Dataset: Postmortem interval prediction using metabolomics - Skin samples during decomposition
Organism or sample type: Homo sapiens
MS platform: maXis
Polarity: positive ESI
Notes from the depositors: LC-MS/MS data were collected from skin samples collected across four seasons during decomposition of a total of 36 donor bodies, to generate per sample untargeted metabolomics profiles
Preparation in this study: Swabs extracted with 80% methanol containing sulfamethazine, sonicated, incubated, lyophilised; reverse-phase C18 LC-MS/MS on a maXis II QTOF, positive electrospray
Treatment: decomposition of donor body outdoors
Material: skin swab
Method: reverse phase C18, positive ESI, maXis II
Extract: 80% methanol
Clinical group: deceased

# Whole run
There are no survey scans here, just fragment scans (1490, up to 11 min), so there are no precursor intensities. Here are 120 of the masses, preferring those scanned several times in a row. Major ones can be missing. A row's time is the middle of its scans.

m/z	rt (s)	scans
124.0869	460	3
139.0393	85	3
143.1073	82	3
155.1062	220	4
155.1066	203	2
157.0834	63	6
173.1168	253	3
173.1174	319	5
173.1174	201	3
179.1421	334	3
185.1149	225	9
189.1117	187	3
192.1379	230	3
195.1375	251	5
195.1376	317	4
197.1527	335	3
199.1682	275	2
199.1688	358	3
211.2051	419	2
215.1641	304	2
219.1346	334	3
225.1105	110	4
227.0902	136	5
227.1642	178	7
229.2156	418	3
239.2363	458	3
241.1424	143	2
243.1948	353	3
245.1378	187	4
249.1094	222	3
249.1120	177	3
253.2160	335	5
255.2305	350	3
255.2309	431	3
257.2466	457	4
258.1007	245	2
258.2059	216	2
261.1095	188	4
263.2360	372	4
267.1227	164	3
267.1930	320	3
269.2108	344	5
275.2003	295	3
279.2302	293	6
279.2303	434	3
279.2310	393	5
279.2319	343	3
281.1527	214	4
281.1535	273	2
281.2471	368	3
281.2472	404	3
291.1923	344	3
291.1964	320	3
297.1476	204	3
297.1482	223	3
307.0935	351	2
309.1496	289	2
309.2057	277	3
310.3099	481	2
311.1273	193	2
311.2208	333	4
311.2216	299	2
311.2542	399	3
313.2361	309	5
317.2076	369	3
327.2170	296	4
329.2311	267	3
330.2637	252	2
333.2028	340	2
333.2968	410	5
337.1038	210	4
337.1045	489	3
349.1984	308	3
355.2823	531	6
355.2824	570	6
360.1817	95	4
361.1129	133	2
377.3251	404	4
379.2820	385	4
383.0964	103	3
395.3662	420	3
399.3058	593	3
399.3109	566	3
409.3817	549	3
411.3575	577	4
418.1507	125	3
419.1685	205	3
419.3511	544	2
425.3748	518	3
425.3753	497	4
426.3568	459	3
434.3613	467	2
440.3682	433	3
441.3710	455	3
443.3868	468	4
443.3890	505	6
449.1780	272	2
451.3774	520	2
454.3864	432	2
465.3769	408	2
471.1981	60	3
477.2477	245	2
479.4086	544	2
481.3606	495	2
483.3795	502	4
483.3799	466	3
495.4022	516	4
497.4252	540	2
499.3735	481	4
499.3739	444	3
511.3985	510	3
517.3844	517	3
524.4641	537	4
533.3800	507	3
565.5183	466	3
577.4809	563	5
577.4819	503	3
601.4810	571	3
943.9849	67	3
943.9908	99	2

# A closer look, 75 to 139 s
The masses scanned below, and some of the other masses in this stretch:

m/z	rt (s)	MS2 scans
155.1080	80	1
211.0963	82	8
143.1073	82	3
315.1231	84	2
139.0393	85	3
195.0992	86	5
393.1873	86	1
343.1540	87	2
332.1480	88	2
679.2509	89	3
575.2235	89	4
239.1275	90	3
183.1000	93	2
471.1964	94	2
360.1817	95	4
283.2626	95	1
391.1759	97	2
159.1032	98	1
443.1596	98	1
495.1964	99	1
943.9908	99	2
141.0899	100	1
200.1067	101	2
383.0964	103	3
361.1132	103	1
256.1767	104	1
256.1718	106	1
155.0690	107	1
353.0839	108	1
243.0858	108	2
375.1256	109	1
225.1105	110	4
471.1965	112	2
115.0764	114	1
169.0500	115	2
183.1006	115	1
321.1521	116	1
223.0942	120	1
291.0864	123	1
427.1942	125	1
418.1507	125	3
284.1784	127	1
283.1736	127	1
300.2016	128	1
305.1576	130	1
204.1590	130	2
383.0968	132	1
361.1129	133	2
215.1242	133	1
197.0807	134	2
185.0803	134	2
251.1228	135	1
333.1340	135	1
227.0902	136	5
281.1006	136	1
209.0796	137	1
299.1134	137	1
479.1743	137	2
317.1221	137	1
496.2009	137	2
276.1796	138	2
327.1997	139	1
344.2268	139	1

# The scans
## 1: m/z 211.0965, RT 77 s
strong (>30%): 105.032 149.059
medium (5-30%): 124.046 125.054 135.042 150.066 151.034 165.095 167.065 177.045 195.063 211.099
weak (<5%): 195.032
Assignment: Likely 2-(2-Hydroxyethoxy)ethyl benzoate, O=C(OCCOCCO)c1ccccc1 (C11H14O4, [M+H]+). Likely class: Benzene and substituted derivatives. A better scan would help confirm this.
Assigned peaks:
- m/z 211.099 precursor
- m/z 195.063 C10H11O4+
- m/z 149.059 C9H9O2+ (*CCOC(=O)c1ccccc1)
Candidates for C11H14O4 [M+H]+, with the chance of each:
- 2-(2-Hydroxyethoxy)ethyl benzoate, O=C(OCCOCCO)c1ccccc1: 0.76
- other: 0.24

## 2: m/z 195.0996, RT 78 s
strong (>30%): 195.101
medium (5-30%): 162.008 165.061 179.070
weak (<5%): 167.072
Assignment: Ion formula probably C9H16NaO3+. A better scan would help confirm this.

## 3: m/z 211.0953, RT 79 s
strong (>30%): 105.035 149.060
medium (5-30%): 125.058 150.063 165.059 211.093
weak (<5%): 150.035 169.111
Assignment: Likely 2-(2-Hydroxyethoxy)ethyl benzoate, O=C(OCCOCCO)c1ccccc1 (C11H14O4, [M+H]+). A better scan would help confirm this.
Assigned peaks:
- m/z 149.060 C9H9O2+ (*CCOC(=O)c1ccccc1)
- m/z 105.035 C7H5O+ benzoyl
Candidates for C11H14O4 [M+H]+, with the chance of each:
- 2-(2-Hydroxyethoxy)ethyl benzoate, O=C(OCCOCCO)c1ccccc1: 0.77
- other: 0.23

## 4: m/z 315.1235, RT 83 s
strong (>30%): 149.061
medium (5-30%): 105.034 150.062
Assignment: Likely Diethylene glycol dibenzoate, O=C(OCCOCCOC(=O)c1ccccc1)c1ccccc1 (C18H18O5, [M+H]+).
Assigned peaks:
- m/z 149.061 C9H9O2+ (*CCOC(=O)c1ccccc1)
- m/z 105.034 C7H5O+ benzoyl
Candidates for C18H18O5 [M+H]+, with the chance of each:
- Diethylene glycol dibenzoate, O=C(OCCOCCOC(=O)c1ccccc1)c1ccccc1: 0.88
- other: 0.12

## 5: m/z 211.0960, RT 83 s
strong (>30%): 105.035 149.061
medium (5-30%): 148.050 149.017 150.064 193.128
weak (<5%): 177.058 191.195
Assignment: Likely 2-(2-Hydroxyethoxy)ethyl benzoate, O=C(OCCOCCO)c1ccccc1 (C11H14O4, [M+H]+). Likely class: Benzene and substituted derivatives.
Assigned peaks:
- m/z 149.061 C9H9O2+ (*CCOC(=O)c1ccccc1)
- m/z 105.035 C7H5O+ benzoyl
Candidates for C11H14O4 [M+H]+, with the chance of each:
- 2-(2-Hydroxyethoxy)ethyl benzoate, O=C(OCCOCCO)c1ccccc1: 0.74
- other: 0.26

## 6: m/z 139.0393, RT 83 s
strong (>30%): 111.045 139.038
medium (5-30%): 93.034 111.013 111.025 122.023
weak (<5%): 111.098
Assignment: Ion C7H7O3+, likely [M+H]+ of C7H6O3; structure open.
Assigned peaks:
- m/z 139.038 precursor
- m/z 111.045 C6H7O2+
- m/z 93.034 C6H5O+
Candidates for C7H6O3 [M+H]+, with the chance of each:
- 3,4-Dihydroxybenzaldehyde, O=Cc1ccc(O)c(O)c1: 0.26
- 2,5-Dihydroxybenzaldehyde, O=Cc1cc(O)ccc1O: 0.06
- 2,4-Dihydroxybenzaldehyde, O=Cc1ccc(O)cc1O: 0.04
- other: 0.64

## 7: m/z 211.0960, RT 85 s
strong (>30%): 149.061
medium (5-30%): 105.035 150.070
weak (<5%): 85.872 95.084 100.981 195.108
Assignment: Likely 2-(2-Hydroxyethoxy)ethyl benzoate, O=C(OCCOCCO)c1ccccc1 (C11H14O4, [M+H]+). Likely class: Benzene and substituted derivatives. A better scan would help confirm this.
Assigned peaks:
- m/z 149.061 C9H9O2+ (*CCOC(=O)c1ccccc1)
- m/z 95.084 C7H11+
Candidates for C11H14O4 [M+H]+, with the chance of each:
- 2-(2-Hydroxyethoxy)ethyl benzoate, O=C(OCCOCCO)c1ccccc1: 0.77
- other: 0.23

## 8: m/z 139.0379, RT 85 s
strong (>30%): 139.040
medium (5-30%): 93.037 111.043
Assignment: Ion formula C7H7O3+; adduct and structure open. A better scan would help confirm this.

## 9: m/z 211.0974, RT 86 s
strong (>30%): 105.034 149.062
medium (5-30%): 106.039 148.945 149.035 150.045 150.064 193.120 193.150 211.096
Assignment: Ion formula C11H15O4+; adduct and structure open. A better scan would help confirm this. Some main peaks are unassigned, so the spectrum may be mixed.

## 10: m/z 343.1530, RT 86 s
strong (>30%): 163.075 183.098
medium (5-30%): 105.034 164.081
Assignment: Tentatively Di(propylene glycol) dibenzoate, CC(COCC(C)OC(=O)c1ccccc1)OC(=O)c1ccccc1 (C20H22O5, [M+H]+). Likely class: Benzene and substituted derivatives.
Assigned peaks:
- m/z 163.075 C10H11O2+
- m/z 105.034 C7H5O+
Candidates for C20H22O5 [M+H]+, with the chance of each:
- Di(propylene glycol) dibenzoate, CC(COCC(C)OC(=O)c1ccccc1)OC(=O)c1ccccc1: 0.56
- 2-(2-benzoyloxypropoxy)propyl benzoate, CC(COC(=O)c1ccccc1)OCC(C)OC(=O)c1ccccc1: 0.20
- 3-(3-benzoyloxypropoxy)propyl benzoate, O=C(OCCCOCCCOC(=O)c1ccccc1)c1ccccc1: 0.06
- 2-(1-benzoyloxypropan-2-yloxy)propyl benzoate, CC(COC(=O)c1ccccc1)OC(C)COC(=O)c1ccccc1: 0.06
- other: 0.12

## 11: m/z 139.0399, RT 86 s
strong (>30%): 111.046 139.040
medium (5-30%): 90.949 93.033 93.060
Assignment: Ion formula probably C7H7O3+.
Assigned peaks:
- m/z 139.040 precursor
- m/z 111.046 C6H7O2+
- m/z 93.033 C6H5O+
Candidates for C7H6O3 [M+H]+, with the chance of each:
- 3,4-Dihydroxybenzaldehyde, O=Cc1ccc(O)c(O)c1: 0.26
- 4-hydroxy-3-methyl-5-methylidenecyclopent-3-ene-1,2-dione, C=C1C(=O)C(=O)C(C)=C1O: 0.05
- 2,5-Dihydroxybenzaldehyde, O=Cc1cc(O)ccc1O: 0.05
- other: 0.64

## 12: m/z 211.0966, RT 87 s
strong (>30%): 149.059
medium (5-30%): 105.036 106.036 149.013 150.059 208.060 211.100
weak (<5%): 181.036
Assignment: Likely 2-(2-Hydroxyethoxy)ethyl benzoate, O=C(OCCOCCO)c1ccccc1 (C11H14O4, [M+H]+). Likely class: Benzene and substituted derivatives. A better scan would help confirm this.
Assigned peaks:
- m/z 149.059 C9H9O2+ (*CCOC(=O)c1ccccc1)
Candidates for C11H14O4 [M+H]+, with the chance of each:
- 2-(2-Hydroxyethoxy)ethyl benzoate, O=C(OCCOCCO)c1ccccc1: 0.77
- other: 0.23

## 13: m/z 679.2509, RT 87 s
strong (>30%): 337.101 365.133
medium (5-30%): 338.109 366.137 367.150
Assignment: Ion formula probably C35H35N8O5S+. A better scan would help confirm this.
Candidates for C35H34N8O5S [M+H]+, with the chance of each:
- [C-]#[N+]C(=Cc1cc2c(s1)-c1ccc(N(C)CCOC(=O)NCc3ccc(COc4nc(N)nc5nc[nH]c45)cc3)cc1C2(C)C)C(=O)OC: 0.16
- COC(=O)C(C#N)=Cc1cc2c(s1)-c1ccc(N(C)CCOC(=O)NCc3ccc(COc4nc(N)nc5nc[nH]c45)cc3)cc1C2(C)C: 0.07
- other: 0.77

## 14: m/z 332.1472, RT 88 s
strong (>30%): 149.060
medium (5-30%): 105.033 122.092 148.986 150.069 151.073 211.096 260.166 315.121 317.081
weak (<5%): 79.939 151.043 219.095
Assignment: Ion C18H22NO5+, likely [M+NH4]+ of C18H18O5; structure open.
Assigned peaks:
- m/z 315.121 C18H19O5+
- m/z 260.166 C16H22NO2+
- m/z 211.096 C11H15O4+
- m/z 149.060 C9H9O2+
- m/z 105.033 C7H5O+
Candidates for C18H18O5 [M+NH4]+, with the chance of each:
- Diethylene glycol dibenzoate, O=C(OCCOCCOC(=O)c1ccccc1)c1ccccc1: 0.38
- other: 0.62

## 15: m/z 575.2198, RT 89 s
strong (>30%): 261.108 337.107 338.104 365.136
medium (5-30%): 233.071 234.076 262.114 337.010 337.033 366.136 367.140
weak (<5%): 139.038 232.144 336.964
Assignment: Ion C31H36NaO9+, likely [M+Na]+ of C31H36O9; structure open.
Assigned peaks:
- m/z 261.108 C13H18NaO4+

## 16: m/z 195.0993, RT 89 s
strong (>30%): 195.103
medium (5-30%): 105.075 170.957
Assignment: Ion formula probably C11H15O3+. A better scan would help confirm this.

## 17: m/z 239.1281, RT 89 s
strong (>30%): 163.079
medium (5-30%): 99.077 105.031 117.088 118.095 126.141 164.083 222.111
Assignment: Ion formula C13H19O4+; adduct and structure open. A better scan would help confirm this. Some main peaks are unassigned, so the spectrum may be mixed.

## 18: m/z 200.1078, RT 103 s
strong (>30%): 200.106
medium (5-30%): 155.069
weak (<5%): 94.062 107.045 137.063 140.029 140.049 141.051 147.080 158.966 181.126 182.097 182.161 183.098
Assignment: Ion formula probably C13H14NO+. The call may need more than this one scan.

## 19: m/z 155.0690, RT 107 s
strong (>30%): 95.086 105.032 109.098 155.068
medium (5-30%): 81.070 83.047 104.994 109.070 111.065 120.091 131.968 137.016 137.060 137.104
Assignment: Ion formula probably C8H11O3+. Some main peaks are unassigned, so the spectrum may be mixed.

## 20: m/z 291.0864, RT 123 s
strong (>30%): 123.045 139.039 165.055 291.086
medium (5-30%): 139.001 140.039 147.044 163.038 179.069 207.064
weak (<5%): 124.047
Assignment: epicatechin, C15H14O6, [M+H]+, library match (level 2). SMILES Oc1cc(O)c2c(c1)OC(c1ccc(O)c(O)c1)C(O)C2 The spectrum does not separate it from 3`,4,4`,5,7-Pentahydroxyflavan (Oc1cc(O)c2c(c1)OC(c1ccc(O)c(O)c1)CC2O).
Assigned peaks:
- m/z 291.086 precursor
- m/z 207.064 C11H11O4+
- m/z 179.069 C10H11O3+
- m/z 165.055 C9H9O3+
- m/z 163.038 C9H7O3+
- m/z 147.044 C9H7O2+
- m/z 139.039 C7H7O3+
- m/z 123.045 C7H7O2+

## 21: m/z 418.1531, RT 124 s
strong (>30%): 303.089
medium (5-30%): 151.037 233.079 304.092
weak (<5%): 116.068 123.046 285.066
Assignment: No confident formula. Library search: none.

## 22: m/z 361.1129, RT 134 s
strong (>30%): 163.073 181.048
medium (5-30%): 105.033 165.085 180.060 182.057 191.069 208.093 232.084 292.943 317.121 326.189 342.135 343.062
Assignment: Ranked ion formulas (unconfirmed): C19H16F3N2O2+ 0.68. Top candidate: [M+H]+ of C19H15F3N2O2. If C19H16F3N2O2+: peaks explained: 180.060 C10H8F2N+, 163.073 C8H10F3+. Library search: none.

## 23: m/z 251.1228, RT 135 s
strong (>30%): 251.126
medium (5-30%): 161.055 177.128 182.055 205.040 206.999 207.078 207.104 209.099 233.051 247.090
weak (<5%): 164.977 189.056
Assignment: Ion formula probably C12H20NaO4+. This ion alone may not settle the call.

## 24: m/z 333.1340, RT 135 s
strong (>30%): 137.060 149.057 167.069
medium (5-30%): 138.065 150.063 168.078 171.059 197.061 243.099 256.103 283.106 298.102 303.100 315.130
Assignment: Ion formula probably C18H21O6+. This ion alone may not settle the call.
Assigned peaks:
- m/z 197.061 C13H9O2+
- m/z 167.069 C9H11O3+
- m/z 137.060 C8H9O2+

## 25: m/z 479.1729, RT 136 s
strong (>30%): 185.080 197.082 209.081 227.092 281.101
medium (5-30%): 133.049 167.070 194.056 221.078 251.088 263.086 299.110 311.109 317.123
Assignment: Tentative: Kelampayoside A (C20H30O13, [M+H]+), COc1cc(OC2OC(COC3OCC(O)(CO)C3O)C(O)C(O)C2O)cc(OC)c1OC, or a close isomer.
Assigned peaks:
- m/z 299.110 C14H19O7+
- m/z 281.101 C14H17O6+
- m/z 227.092 C11H15O5+
- m/z 209.081 C11H13O4+
- m/z 197.082 C10H13O4+
- m/z 185.080 C9H13O4+
- m/z 167.070 C9H11O3+
- m/z 133.049 C5H9O4+

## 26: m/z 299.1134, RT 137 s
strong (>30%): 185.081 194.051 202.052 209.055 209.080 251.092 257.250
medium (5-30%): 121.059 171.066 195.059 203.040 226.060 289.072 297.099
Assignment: No confident formula. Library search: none.

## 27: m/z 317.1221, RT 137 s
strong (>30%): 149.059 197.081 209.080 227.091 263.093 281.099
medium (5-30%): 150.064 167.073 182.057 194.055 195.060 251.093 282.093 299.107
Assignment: Ion formula C14H21O8+; adduct and structure open. Possibly formed in the source.
Assigned peaks:
- m/z 281.099 C14H17O6+
- m/z 263.093 C14H15O5+
- m/z 251.093 C13H15O5+
- m/z 227.091 C11H15O5+
- m/z 209.080 C11H13O4+
- m/z 197.081 C10H13O4+
- m/z 149.059 C9H9O2+

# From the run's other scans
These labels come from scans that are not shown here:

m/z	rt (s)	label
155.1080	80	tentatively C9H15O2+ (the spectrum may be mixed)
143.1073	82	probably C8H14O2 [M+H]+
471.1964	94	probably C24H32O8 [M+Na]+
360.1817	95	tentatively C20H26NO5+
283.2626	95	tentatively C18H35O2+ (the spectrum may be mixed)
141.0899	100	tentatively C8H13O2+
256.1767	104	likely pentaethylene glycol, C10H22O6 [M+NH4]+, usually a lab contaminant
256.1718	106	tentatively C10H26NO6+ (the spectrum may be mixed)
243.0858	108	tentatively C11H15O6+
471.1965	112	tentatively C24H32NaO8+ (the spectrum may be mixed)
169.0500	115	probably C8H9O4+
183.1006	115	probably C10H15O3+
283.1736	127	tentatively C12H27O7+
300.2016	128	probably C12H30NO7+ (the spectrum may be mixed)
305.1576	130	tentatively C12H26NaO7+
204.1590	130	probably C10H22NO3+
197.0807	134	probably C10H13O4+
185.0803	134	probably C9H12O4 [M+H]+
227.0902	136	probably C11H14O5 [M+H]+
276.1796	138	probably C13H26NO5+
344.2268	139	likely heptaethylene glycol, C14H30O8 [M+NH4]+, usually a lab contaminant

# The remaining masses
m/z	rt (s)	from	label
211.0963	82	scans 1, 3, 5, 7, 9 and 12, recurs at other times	likely 2-(2-Hydroxyethoxy)ethyl benzoate, C11H14O4 [M+H]+, usually a lab contaminant (perhaps background, or a peak's tail)
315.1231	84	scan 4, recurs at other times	likely Diethylene glycol dibenzoate, C18H18O5 [M+H]+, usually a lab contaminant (perhaps background, or a peak's tail)
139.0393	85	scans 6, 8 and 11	probably C7H6O3 [M+H]+
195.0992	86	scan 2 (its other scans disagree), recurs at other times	tentatively C9H16NaO3+ (perhaps background, or a peak's tail)
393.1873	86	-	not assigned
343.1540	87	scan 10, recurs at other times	tentatively Di(propylene glycol) dibenzoate, C20H22O5 [M+H]+, usually a lab contaminant (perhaps background, or a peak's tail)
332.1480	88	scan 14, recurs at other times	probably C18H18O5 [M+NH4]+ (perhaps background, or a peak's tail)
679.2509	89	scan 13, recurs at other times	tentatively C35H35N8O5S+ (perhaps background, or a peak's tail)
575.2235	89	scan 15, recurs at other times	probably C31H36O9 [M+Na]+ (perhaps background, or a peak's tail)
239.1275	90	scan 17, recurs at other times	probably C13H19O4+ (the spectrum may be mixed) (perhaps background, or a peak's tail)
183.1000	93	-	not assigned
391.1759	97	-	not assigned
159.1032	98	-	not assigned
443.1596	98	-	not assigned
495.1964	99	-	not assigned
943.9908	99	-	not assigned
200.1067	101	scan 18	tentatively C13H14NO+
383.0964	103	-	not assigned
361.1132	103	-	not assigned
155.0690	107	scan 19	tentatively C8H11O3+ (the spectrum may be mixed)
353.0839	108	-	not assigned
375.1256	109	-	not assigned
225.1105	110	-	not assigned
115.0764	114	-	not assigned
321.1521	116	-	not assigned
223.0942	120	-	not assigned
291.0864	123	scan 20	putatively epicatechin or an isomer, C15H14O6 [M+H]+
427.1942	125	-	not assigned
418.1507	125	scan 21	not assigned
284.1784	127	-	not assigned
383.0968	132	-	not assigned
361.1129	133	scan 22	not assigned
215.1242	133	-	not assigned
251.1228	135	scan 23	tentatively C12H20NaO4+
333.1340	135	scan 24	tentatively C18H21O6+
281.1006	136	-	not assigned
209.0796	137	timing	probably [M+H-H2O]+ of the molecule that gives 227.0902 (C11H14O5)
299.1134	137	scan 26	not assigned
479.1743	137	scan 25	tentatively Kelampayoside A or an isomer, C20H30O13 [M+H]+
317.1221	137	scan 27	C14H21O8+
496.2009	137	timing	probably [M+NH4]+ of the molecule that gives 479.1743 (tentatively Kelampayoside A or an isomer)
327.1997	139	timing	probably [M+H]+ of the molecule that gives 344.2268 (likely heptaethylene glycol), usually a lab contaminant

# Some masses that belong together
- At 136 s, 2 masses probably come from one molecule, C11H14O5: 227.0902 [M+H]+ and 209.0796 [M+H-H2O]+.
- At 137 s, 2 masses probably come from one molecule, tentatively Kelampayoside A or an isomer (C20H30O13): 479.1743 [M+H]+ and 496.2009 [M+NH4]+.
- At 139 s, 2 masses probably come from one molecule, likely heptaethylene glycol (C14H30O8), usually a lab contaminant: 344.2268 [M+NH4]+ and 327.1997 [M+H]+.